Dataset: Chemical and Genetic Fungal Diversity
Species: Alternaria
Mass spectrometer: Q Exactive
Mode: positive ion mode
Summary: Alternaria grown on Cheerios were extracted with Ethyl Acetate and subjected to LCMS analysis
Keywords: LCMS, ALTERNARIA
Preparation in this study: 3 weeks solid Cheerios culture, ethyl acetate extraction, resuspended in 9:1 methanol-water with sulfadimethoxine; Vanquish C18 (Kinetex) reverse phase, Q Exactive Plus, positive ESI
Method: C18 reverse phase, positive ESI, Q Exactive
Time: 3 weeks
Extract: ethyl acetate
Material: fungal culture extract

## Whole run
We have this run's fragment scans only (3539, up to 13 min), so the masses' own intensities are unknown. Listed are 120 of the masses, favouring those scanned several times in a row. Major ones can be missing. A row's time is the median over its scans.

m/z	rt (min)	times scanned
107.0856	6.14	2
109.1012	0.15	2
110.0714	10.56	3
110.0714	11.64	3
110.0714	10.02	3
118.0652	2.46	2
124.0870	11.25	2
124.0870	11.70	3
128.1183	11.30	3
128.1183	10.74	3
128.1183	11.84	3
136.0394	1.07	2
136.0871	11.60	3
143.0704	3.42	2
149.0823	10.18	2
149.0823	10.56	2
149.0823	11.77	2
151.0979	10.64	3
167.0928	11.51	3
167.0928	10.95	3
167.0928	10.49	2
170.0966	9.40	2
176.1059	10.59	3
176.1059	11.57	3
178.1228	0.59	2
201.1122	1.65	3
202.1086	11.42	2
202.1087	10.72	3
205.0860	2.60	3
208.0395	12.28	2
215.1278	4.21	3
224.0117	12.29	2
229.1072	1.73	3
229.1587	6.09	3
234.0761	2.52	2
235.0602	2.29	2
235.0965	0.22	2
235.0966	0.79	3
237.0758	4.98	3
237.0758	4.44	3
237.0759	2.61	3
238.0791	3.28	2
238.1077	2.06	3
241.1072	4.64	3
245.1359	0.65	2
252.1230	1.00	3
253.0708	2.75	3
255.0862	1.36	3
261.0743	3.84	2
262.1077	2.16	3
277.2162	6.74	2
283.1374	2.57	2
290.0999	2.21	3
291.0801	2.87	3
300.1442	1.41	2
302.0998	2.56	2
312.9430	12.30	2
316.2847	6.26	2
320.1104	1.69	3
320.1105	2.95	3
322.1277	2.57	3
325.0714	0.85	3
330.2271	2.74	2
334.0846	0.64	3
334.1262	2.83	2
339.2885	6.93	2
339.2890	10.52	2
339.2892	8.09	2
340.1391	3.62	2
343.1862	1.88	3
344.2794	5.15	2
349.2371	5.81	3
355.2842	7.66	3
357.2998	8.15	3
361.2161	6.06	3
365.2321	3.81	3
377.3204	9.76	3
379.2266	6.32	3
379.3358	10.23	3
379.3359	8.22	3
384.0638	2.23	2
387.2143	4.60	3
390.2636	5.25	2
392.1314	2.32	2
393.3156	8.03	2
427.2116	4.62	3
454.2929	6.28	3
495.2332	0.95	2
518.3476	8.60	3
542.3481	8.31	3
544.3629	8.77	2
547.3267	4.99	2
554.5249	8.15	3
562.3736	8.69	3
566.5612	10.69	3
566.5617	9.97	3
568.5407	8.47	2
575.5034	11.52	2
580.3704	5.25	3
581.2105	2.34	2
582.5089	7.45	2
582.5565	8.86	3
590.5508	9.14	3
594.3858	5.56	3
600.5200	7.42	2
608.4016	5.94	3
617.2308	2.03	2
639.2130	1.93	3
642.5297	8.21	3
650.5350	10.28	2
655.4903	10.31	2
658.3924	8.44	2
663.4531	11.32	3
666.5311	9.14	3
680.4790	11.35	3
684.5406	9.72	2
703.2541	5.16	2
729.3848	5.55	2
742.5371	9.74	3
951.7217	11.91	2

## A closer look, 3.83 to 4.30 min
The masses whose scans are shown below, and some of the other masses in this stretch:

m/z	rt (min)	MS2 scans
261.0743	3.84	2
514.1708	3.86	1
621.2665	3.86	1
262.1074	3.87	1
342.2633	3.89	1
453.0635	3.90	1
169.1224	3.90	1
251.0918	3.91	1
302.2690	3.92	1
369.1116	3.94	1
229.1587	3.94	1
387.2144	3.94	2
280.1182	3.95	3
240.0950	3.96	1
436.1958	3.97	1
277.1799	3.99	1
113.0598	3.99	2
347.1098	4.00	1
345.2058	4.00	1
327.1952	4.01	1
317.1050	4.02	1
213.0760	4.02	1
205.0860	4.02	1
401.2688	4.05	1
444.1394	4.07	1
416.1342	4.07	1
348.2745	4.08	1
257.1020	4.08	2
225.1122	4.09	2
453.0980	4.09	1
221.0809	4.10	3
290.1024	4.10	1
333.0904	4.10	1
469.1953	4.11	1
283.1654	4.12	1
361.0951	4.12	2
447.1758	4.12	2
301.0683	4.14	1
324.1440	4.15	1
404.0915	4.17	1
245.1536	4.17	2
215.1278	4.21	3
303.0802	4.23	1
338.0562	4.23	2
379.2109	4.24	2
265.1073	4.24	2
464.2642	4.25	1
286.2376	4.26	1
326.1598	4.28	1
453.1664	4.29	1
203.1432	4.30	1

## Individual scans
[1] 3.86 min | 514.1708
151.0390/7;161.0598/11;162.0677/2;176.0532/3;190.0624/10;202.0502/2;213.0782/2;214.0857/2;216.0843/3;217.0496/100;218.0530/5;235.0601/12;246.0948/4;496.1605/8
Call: Ion formula C26H28NO10+; adduct and structure open. Estimated probability 0.96.
Peak assignments:
  151.0390 C8H7O3+
  161.0598 C10H9O2+
  217.0496 C12H9O4+
  235.0601 C12H11O5+
  496.1605 C26H26NO9+

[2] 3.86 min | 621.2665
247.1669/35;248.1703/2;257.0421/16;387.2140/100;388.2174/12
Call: Ranked ion formulas (unconfirmed): C33H42NaO10+ 0.66. If right, neutral C33H42O10, [M+Na]+. Assuming C33H42NaO10+: fragments: 387.2140 C21H32NaO5+, 257.0421 C12H10NaO5+, 247.1669 C14H24NaO2+. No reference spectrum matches.

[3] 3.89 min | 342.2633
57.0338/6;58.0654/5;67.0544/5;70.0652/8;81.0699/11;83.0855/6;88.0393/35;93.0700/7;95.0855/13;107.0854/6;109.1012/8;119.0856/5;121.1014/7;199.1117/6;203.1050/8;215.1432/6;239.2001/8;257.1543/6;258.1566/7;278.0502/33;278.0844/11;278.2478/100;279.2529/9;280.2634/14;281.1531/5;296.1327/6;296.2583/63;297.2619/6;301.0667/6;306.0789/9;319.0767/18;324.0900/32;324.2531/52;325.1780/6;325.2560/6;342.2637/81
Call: Ion formula C19H36NO4+; adduct and structure open. Estimated probability 0.99.
Peak assignments:
  57.0338 C3H5O+
  58.0654 C3H8N+
  67.0544 C5H7+
  70.0652 C4H8N+
  81.0699 C6H9+
  83.0855 C6H11+
  88.0393 C3H6NO2+
  93.0700 C7H9+
  95.0855 C7H11+
  107.0854 C8H11+
  109.1012 C8H13+
  119.0856 C9H11+
  239.2001 C15H27O2+
  278.2478 C18H32NO+
  280.2634 C18H34NO+
  296.2583 C18H34NO2+
  324.2531 C19H34NO3+
  342.2637 C19H36NO4+ (precursor)

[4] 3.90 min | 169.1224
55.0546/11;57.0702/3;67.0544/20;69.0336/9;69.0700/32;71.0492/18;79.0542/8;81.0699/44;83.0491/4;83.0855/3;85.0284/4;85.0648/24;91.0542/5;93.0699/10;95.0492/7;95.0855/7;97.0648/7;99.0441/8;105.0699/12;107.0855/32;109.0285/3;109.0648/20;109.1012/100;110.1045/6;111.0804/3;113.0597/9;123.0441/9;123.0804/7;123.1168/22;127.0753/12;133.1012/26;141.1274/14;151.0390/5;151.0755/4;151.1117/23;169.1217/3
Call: Likely formula C10H16O2 ([M+H]+, ion C10H17O2+). Estimated probability 0.91.
Structure candidates for C10H16O2 [M+H]+, most likely first:
  Jasmine lactone, CCC=CCC1CCCC(=O)O1: 0.14
  UNII-X12NB2ST6R, CCC=CCCC1CCC(=O)O1: 0.04
  none of these: 0.82
Peak assignments:
  55.0546 C4H7+
  67.0544 C5H7+
  69.0336 C4H5O+
  69.0700 C5H9+
  71.0492 C4H7O+
  79.0542 C6H7+
  81.0699 C6H9+
  85.0648 C5H9O+
  91.0542 C7H7+
  93.0699 C7H9+
  95.0492 C6H7O+
  95.0855 C7H11+
  97.0648 C6H9O+
  99.0441 C5H7O2+
  105.0699 C8H9+
  107.0855 C8H11+
  109.0648 C7H9O+
  109.1012 C8H13+
  113.0597 C6H9O2+
  123.0804 C8H11O+
  123.1168 C9H15+
  127.0753 C7H11O2+
  133.1012 C10H13+
  141.1274 C9H17O+
  151.1117 C10H15O+
  169.1217 C10H17O2+ (precursor)

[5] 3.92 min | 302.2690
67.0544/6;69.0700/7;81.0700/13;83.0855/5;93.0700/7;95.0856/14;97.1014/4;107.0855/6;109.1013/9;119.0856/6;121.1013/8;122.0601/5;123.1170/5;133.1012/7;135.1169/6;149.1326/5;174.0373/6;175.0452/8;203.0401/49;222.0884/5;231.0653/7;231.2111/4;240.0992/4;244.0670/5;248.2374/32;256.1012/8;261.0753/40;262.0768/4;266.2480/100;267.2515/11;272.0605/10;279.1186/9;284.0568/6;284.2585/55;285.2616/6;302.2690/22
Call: Ion formula C17H36NO3+; adduct and structure open. Estimated probability 0.93.
Peak assignments:
  67.0544 C5H7+
  69.0700 C5H9+
  81.0700 C6H9+
  83.0855 C6H11+
  93.0700 C7H9+
  95.0856 C7H11+
  97.1014 C7H13+
  107.0855 C8H11+
  109.1013 C8H13+
  119.0856 C9H11+
  123.1170 C9H15+
  133.1012 C10H13+
  135.1169 C10H15+
  149.1326 C11H17+
  231.2111 C17H27+
  248.2374 C17H30N+
  266.2480 C17H32NO+
  284.2585 C17H34NO2+
  302.2690 C17H36NO3+ (precursor)

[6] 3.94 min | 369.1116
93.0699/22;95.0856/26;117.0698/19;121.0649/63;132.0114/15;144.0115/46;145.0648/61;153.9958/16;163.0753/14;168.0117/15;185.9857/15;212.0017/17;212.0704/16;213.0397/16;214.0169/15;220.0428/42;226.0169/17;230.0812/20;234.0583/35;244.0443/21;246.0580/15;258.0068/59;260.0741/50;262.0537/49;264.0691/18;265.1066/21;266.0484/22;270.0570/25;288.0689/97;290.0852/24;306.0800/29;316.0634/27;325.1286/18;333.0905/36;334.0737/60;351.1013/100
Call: Likely formula C16H20N2O6S ([M+H]+, ion C16H21N2O6S+). Estimated probability 0.85.
Peak assignments:
  93.0699 C7H9+
  95.0856 C7H11+
  117.0698 C9H9+
  121.0649 C8H9O+
  132.0114 C4H6NO2S+
  144.0115 C5H6NO2S+
  145.0648 C10H9O+
  153.9958 C6H4NO2S+
  163.0753 C10H11O2+
  168.0117 C7H6NO2S+
  185.9857 C6H4NO4S+
  212.0017 C8H6NO4S+
  212.0704 C13H10NO2+
  213.0397 C9H9O6+
  214.0169 C8H8NO4S+
  220.0428 C11H10NO2S+
  226.0169 C9H8NO4S+
  230.0812 C13H12NO3+
  234.0583 C12H12NO2S+
  246.0580 C13H12NO2S+
  258.0068 C9H8NO6S+
  260.0741 C14H14NO2S+
  262.0537 C13H12NO3S+
  264.0691 C13H14NO3S+
  265.1066 C14H17O5+
  266.0484 C12H12NO4S+
  288.0689 C15H14NO3S+
  290.0852 C15H16NO3S+
  306.0800 C15H16NO4S+
  316.0634 C16H14NO4S+
  333.0905 C16H17N2O4S+
  334.0737 C16H16NO5S+
  351.1013 C16H19N2O5S+

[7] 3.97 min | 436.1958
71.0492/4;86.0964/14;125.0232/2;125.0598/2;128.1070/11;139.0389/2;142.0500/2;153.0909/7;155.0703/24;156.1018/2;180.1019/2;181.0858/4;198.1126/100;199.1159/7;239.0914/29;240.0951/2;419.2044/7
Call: Best ion formula, uncertain: C22H30NO8+. Estimated probability 0.70.
Peak assignments:
  86.0964 C5H12N+
  128.1070 C7H14NO+
  153.0909 C9H13O2+
  155.0703 C8H11O3+
  181.0858 C10H13O3+
  198.1126 C10H16NO3+
  239.0914 C12H15O5+

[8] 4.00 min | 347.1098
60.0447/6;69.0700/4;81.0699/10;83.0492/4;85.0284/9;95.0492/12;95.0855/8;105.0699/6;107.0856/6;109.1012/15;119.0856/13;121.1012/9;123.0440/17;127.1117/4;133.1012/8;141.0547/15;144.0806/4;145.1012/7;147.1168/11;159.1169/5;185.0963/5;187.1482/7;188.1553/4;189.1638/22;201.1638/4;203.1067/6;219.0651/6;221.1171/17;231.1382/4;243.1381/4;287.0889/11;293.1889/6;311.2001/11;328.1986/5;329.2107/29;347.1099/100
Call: Best ion formula, uncertain: C16H20NaO7+. Another ion of the same compound would help confirm this. Estimated probability 0.88.
Peak assignments:
  69.0700 C5H9+
  81.0699 C6H9+
  83.0492 C5H7O+
  85.0284 C4H5O2+
  95.0492 C6H7O+
  95.0855 C7H11+
  105.0699 C8H9+
  107.0856 C8H11+
  109.1012 C8H13+
  119.0856 C9H11+
  123.0440 C7H7O2+
  127.1117 C8H15O+
  133.1012 C10H13+
  141.0547 C7H9O3+
  145.1012 C11H13+
  147.1168 C11H15+
  159.1169 C12H15+
  185.0963 C13H13O+
  203.1067 C13H15O2+
  219.0651 C12H11O4+
  221.1171 C13H17O3+
  287.0889 C14H16NaO5+
  347.1099 C16H20NaO7+ (precursor)

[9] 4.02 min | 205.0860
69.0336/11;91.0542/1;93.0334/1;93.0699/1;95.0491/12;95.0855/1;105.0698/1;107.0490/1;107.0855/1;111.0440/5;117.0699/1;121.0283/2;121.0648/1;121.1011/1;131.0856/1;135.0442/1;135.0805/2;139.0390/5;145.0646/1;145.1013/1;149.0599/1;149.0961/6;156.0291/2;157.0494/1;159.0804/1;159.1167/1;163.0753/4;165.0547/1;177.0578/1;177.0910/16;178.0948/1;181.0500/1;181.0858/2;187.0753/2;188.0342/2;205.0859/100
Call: Ion formula C12H13O3+; adduct and structure open. Estimated probability 1.00.
Peak assignments:
  69.0336 C4H5O+
  91.0542 C7H7+
  93.0334 C6H5O+
  93.0699 C7H9+
  95.0491 C6H7O+
  105.0698 C8H9+
  107.0855 C8H11+
  111.0440 C6H7O2+
  117.0699 C9H9+
  121.0283 C7H5O2+
  121.0648 C8H9O+
  131.0856 C10H11+
  135.0442 C8H7O2+
  135.0805 C9H11O+
  139.0390 C7H7O3+
  145.0646 C10H9O+
  149.0599 C9H9O2+
  149.0961 C10H13O+
  159.0804 C11H11O+
  163.0753 C10H11O2+
  165.0547 C9H9O3+
  177.0910 C11H13O2+
  187.0753 C12H11O2+
  205.0859 C12H13O3+ (precursor)

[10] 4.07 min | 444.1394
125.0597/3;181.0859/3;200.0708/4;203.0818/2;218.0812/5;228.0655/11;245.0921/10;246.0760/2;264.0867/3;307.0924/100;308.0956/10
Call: Ranked ion formulas (unconfirmed): C21H22N3O8+ 0.50. If right, neutral C21H21N3O8, [M+H]+. Assuming C21H22N3O8+: assigned product ions: 307.0924 C14H15N2O6+, 245.0921 C13H13N2O3+, 228.0655 C13H10NO3+, 218.0812 C12H12NO3+. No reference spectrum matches.

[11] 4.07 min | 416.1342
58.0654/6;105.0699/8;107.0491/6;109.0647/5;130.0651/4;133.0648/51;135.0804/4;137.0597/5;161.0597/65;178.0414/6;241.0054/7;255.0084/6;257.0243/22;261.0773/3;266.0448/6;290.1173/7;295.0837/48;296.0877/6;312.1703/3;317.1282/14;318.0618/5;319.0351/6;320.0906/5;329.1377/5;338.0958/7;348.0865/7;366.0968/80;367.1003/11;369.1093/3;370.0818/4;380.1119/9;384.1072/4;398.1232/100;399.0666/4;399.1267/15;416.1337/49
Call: Best ion formula, uncertain: C21H22NO8+. Estimated probability 0.83.
Peak assignments:
  58.0654 C3H8N+
  105.0699 C8H9+
  107.0491 C7H7O+
  109.0647 C7H9O+
  133.0648 C9H9O+
  135.0804 C9H11O+
  137.0597 C8H9O2+
  161.0597 C10H9O2+
  266.0448 C15H8NO4+
  290.1173 C19H16NO2+
  295.0837 C17H13NO4+•
  318.0618 C15H12NO7+
  329.1377 C19H21O5+
  348.0865 C20H14NO5+
  366.0968 C20H16NO6+
  380.1119 C21H18NO6+
  398.1232 C21H20NO7+
  416.1337 C21H22NO8+ (precursor)

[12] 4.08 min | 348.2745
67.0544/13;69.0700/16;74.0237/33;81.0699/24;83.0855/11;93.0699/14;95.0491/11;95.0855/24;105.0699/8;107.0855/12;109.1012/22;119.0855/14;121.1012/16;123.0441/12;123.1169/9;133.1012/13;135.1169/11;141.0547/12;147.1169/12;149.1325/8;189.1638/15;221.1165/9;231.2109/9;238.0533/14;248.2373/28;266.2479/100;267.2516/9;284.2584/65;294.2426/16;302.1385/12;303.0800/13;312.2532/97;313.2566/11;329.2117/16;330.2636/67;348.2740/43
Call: Likely formula C18H37NO5 ([M+H]+, ion C18H38NO5+). Estimated probability 0.97.
Peak assignments:
  67.0544 C5H7+
  69.0700 C5H9+
  74.0237 C2H4NO2+
  81.0699 C6H9+
  83.0855 C6H11+
  93.0699 C7H9+
  95.0491 C6H7O+
  95.0855 C7H11+
  105.0699 C8H9+
  107.0855 C8H11+
  109.1012 C8H13+
  119.0855 C9H11+
  123.0441 C7H7O2+
  123.1169 C9H15+
  133.1012 C10H13+
  135.1169 C10H15+
  141.0547 C7H9O3+
  147.1169 C11H15+
  149.1325 C11H17+
  189.1638 C14H21+
  231.2109 C17H27+
  248.2373 C17H30N+
  266.2479 C17H32NO+
  284.2584 C17H34NO2+
  294.2426 C18H32NO2+
  312.2532 C18H34NO3+
  330.2636 C18H36NO4+
  348.2740 C18H38NO5+ (precursor)

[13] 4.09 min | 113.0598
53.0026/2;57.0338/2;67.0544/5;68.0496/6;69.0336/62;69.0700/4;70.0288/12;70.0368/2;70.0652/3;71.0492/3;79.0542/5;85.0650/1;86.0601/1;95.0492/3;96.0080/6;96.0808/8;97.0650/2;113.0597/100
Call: Ion formula C6H9O2+; adduct and structure open. Estimated probability 1.00.
Structure candidates for C6H10O3 [M+H-H2O]+, most likely first:
  (Hydroxyethyl)methacrylate, C=C(C)C(=O)OCCO: 0.39
  none of these: 0.61
Peak assignments:
  67.0544 C5H7+
  69.0336 C4H5O+
  69.0700 C5H9+
  71.0492 C4H7O+
  95.0492 C6H7O+
  113.0597 C6H9O2+ (precursor)

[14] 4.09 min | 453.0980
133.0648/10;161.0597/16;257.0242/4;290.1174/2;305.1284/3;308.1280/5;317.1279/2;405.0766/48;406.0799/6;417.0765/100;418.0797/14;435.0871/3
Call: Best ion formula, uncertain: C21H23Cl2N2O5+. Estimated probability 0.51.
Peak assignments:
  133.0648 C9H9O+
  161.0597 C10H9O2+
  308.1280 C19H18NO3+
  405.0766 C20H19Cl2N2O3+
  417.0765 C21H19Cl2N2O3+

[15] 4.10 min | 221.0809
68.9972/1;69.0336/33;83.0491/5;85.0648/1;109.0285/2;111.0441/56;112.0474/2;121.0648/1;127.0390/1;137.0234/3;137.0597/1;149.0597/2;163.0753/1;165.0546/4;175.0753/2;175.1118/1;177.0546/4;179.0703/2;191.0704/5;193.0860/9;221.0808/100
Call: Ion formula C12H13O4+; adduct and structure open. Estimated probability 0.99.
Peak assignments:
  69.0336 C4H5O+
  83.0491 C5H7O+
  111.0441 C6H7O2+
  137.0234 C7H5O3+
  165.0546 C9H9O3+
  177.0546 C10H9O3+
  179.0703 C10H11O3+
  191.0704 C11H11O3+
  193.0860 C11H13O3+
  221.0808 C12H13O4+ (precursor)

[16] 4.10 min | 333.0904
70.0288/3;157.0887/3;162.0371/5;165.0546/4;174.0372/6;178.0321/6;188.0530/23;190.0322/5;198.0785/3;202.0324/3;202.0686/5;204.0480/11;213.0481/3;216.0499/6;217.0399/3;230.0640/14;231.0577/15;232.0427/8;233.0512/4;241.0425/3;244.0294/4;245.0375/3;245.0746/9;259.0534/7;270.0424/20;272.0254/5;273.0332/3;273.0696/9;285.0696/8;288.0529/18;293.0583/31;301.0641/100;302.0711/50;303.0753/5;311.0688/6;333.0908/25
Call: Likely formula C16H16N2O4S ([M+H]+, ion C16H17N2O4S+). Estimated probability 0.94.
Peak assignments:
  162.0371 C9H8NS+
  174.0372 C10H8NS+
  178.0321 C9H8NOS+
  188.0530 C11H10NS+
  190.0322 C10H8NOS+
  202.0686 C12H12NS+
  204.0480 C11H10NOS+
  230.0640 C13H12NOS+
  232.0427 C12H10NO2S+
  245.0746 C13H13N2OS+
  259.0534 C13H11N2O2S+
  273.0696 C14H13N2O2S+
  285.0696 C15H13N2O2S+
  293.0583 C13H13N2O4S+
  301.0641 C15H13N2O3S+
  302.0711 C15H14N2O3S+•
  333.0908 C16H17N2O4S+ (precursor)

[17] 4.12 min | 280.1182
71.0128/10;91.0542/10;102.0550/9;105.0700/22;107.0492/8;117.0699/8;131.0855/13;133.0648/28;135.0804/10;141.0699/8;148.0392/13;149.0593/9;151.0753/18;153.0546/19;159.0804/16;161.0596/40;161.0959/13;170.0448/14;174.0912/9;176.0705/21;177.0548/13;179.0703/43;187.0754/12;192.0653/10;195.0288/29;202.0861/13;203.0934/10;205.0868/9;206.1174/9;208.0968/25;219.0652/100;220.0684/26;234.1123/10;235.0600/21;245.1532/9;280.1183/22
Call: Ion formula C14H18NO5+; adduct and structure open. Estimated probability 0.97.
Peak assignments:
  71.0128 C3H3O2+
  91.0542 C7H7+
  102.0550 C4H8NO2+
  105.0700 C8H9+
  107.0492 C7H7O+
  117.0699 C9H9+
  131.0855 C10H11+
  133.0648 C9H9O+
  135.0804 C9H11O+
  141.0699 C11H9+
  148.0392 C8H6NO2+
  149.0593 C9H9O2+
  151.0753 C9H11O2+
  153.0546 C8H9O3+
  159.0804 C11H11O+
  161.0596 C10H9O2+
  161.0959 C11H13O+
  170.0448 C7H8NO4+
  174.0912 C11H12NO+
  176.0705 C10H10NO2+
  177.0548 C10H9O3+
  179.0703 C10H11O3+
  187.0754 C12H11O2+
  192.0653 C10H10NO3+
  195.0288 C9H7O5+
  202.0861 C12H12NO2+
  203.0934 C12H13NO2+•
  205.0868 C12H13O3+
  206.1174 C12H16NO2+
  208.0968 C11H14NO3+
  219.0652 C12H11O4+
  234.1123 C13H16NO3+
  235.0600 C12H11O5+
  280.1183 C14H18NO5+ (precursor)

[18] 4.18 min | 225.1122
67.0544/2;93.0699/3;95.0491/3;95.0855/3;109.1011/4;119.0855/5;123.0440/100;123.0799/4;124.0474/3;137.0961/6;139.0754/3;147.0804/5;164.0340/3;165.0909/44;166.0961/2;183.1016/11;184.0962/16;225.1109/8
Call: Likely formula C12H16O4 ([M+H]+, ion C12H17O4+). Estimated probability 0.96.
Peak assignments:
  109.1011 C8H13+
  119.0855 C9H11+
  123.0440 C7H7O2+
  137.0961 C9H13O+
  147.0804 C10H11O+
  165.0909 C10H13O2+
  183.1016 C10H15O3+
  225.1109 C12H17O4+ (precursor)

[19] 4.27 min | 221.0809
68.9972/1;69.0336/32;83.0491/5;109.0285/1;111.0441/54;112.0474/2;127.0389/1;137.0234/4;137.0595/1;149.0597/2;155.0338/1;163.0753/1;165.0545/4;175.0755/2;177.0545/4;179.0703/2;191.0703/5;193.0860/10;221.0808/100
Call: Ion formula C12H13O4+; adduct and structure open. Estimated probability 0.99.
Peak assignments:
  69.0336 C4H5O+
  83.0491 C5H7O+
  111.0441 C6H7O2+
  137.0234 C7H5O3+
  165.0545 C9H9O3+
  177.0545 C10H9O3+
  191.0703 C11H11O3+
  193.0860 C11H13O3+
  221.0808 C12H13O4+ (precursor)

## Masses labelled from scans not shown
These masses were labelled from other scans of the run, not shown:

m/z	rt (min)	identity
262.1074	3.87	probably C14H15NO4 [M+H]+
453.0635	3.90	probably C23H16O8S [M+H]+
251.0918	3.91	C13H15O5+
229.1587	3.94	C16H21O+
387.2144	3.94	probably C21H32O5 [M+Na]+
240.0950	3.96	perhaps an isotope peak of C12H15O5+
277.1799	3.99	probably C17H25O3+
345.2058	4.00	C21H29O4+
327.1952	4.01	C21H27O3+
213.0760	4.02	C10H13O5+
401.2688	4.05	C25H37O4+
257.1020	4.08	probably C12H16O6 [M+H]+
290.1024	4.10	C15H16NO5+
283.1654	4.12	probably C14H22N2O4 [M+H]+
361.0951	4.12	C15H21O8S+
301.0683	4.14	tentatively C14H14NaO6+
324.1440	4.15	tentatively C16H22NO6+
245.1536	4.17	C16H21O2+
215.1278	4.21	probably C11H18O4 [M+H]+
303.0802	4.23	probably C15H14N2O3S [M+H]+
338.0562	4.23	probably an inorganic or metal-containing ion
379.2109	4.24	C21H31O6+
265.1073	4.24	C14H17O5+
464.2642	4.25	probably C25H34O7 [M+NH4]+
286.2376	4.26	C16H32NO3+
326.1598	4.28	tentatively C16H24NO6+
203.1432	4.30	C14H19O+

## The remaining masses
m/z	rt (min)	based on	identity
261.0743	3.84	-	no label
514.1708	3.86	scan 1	C26H28NO10+
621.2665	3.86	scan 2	no label
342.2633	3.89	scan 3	C19H36NO4+
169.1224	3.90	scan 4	probably C10H16O2 [M+H]+
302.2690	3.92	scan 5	C17H36NO3+
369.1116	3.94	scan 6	probably C16H20N2O6S [M+H]+
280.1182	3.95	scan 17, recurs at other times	C14H18NO5+ (perhaps background, or a peak's tail)
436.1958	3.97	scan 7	tentatively C22H30NO8+
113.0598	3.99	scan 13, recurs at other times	C6H9O2+ (perhaps background, or a peak's tail)
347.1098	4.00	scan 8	tentatively C16H20NaO7+
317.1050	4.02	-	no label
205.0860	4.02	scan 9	C12H13O3+
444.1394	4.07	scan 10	no label
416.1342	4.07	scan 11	tentatively C21H22NO8+
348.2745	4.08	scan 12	probably C18H37NO5 [M+H]+
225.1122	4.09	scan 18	probably C12H16O4 [M+H]+
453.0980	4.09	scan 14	tentatively C21H23Cl2N2O5+
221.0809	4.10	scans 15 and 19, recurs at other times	C12H13O4+ (perhaps background, or a peak's tail)
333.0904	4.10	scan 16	probably C16H16N2O4S [M+H]+
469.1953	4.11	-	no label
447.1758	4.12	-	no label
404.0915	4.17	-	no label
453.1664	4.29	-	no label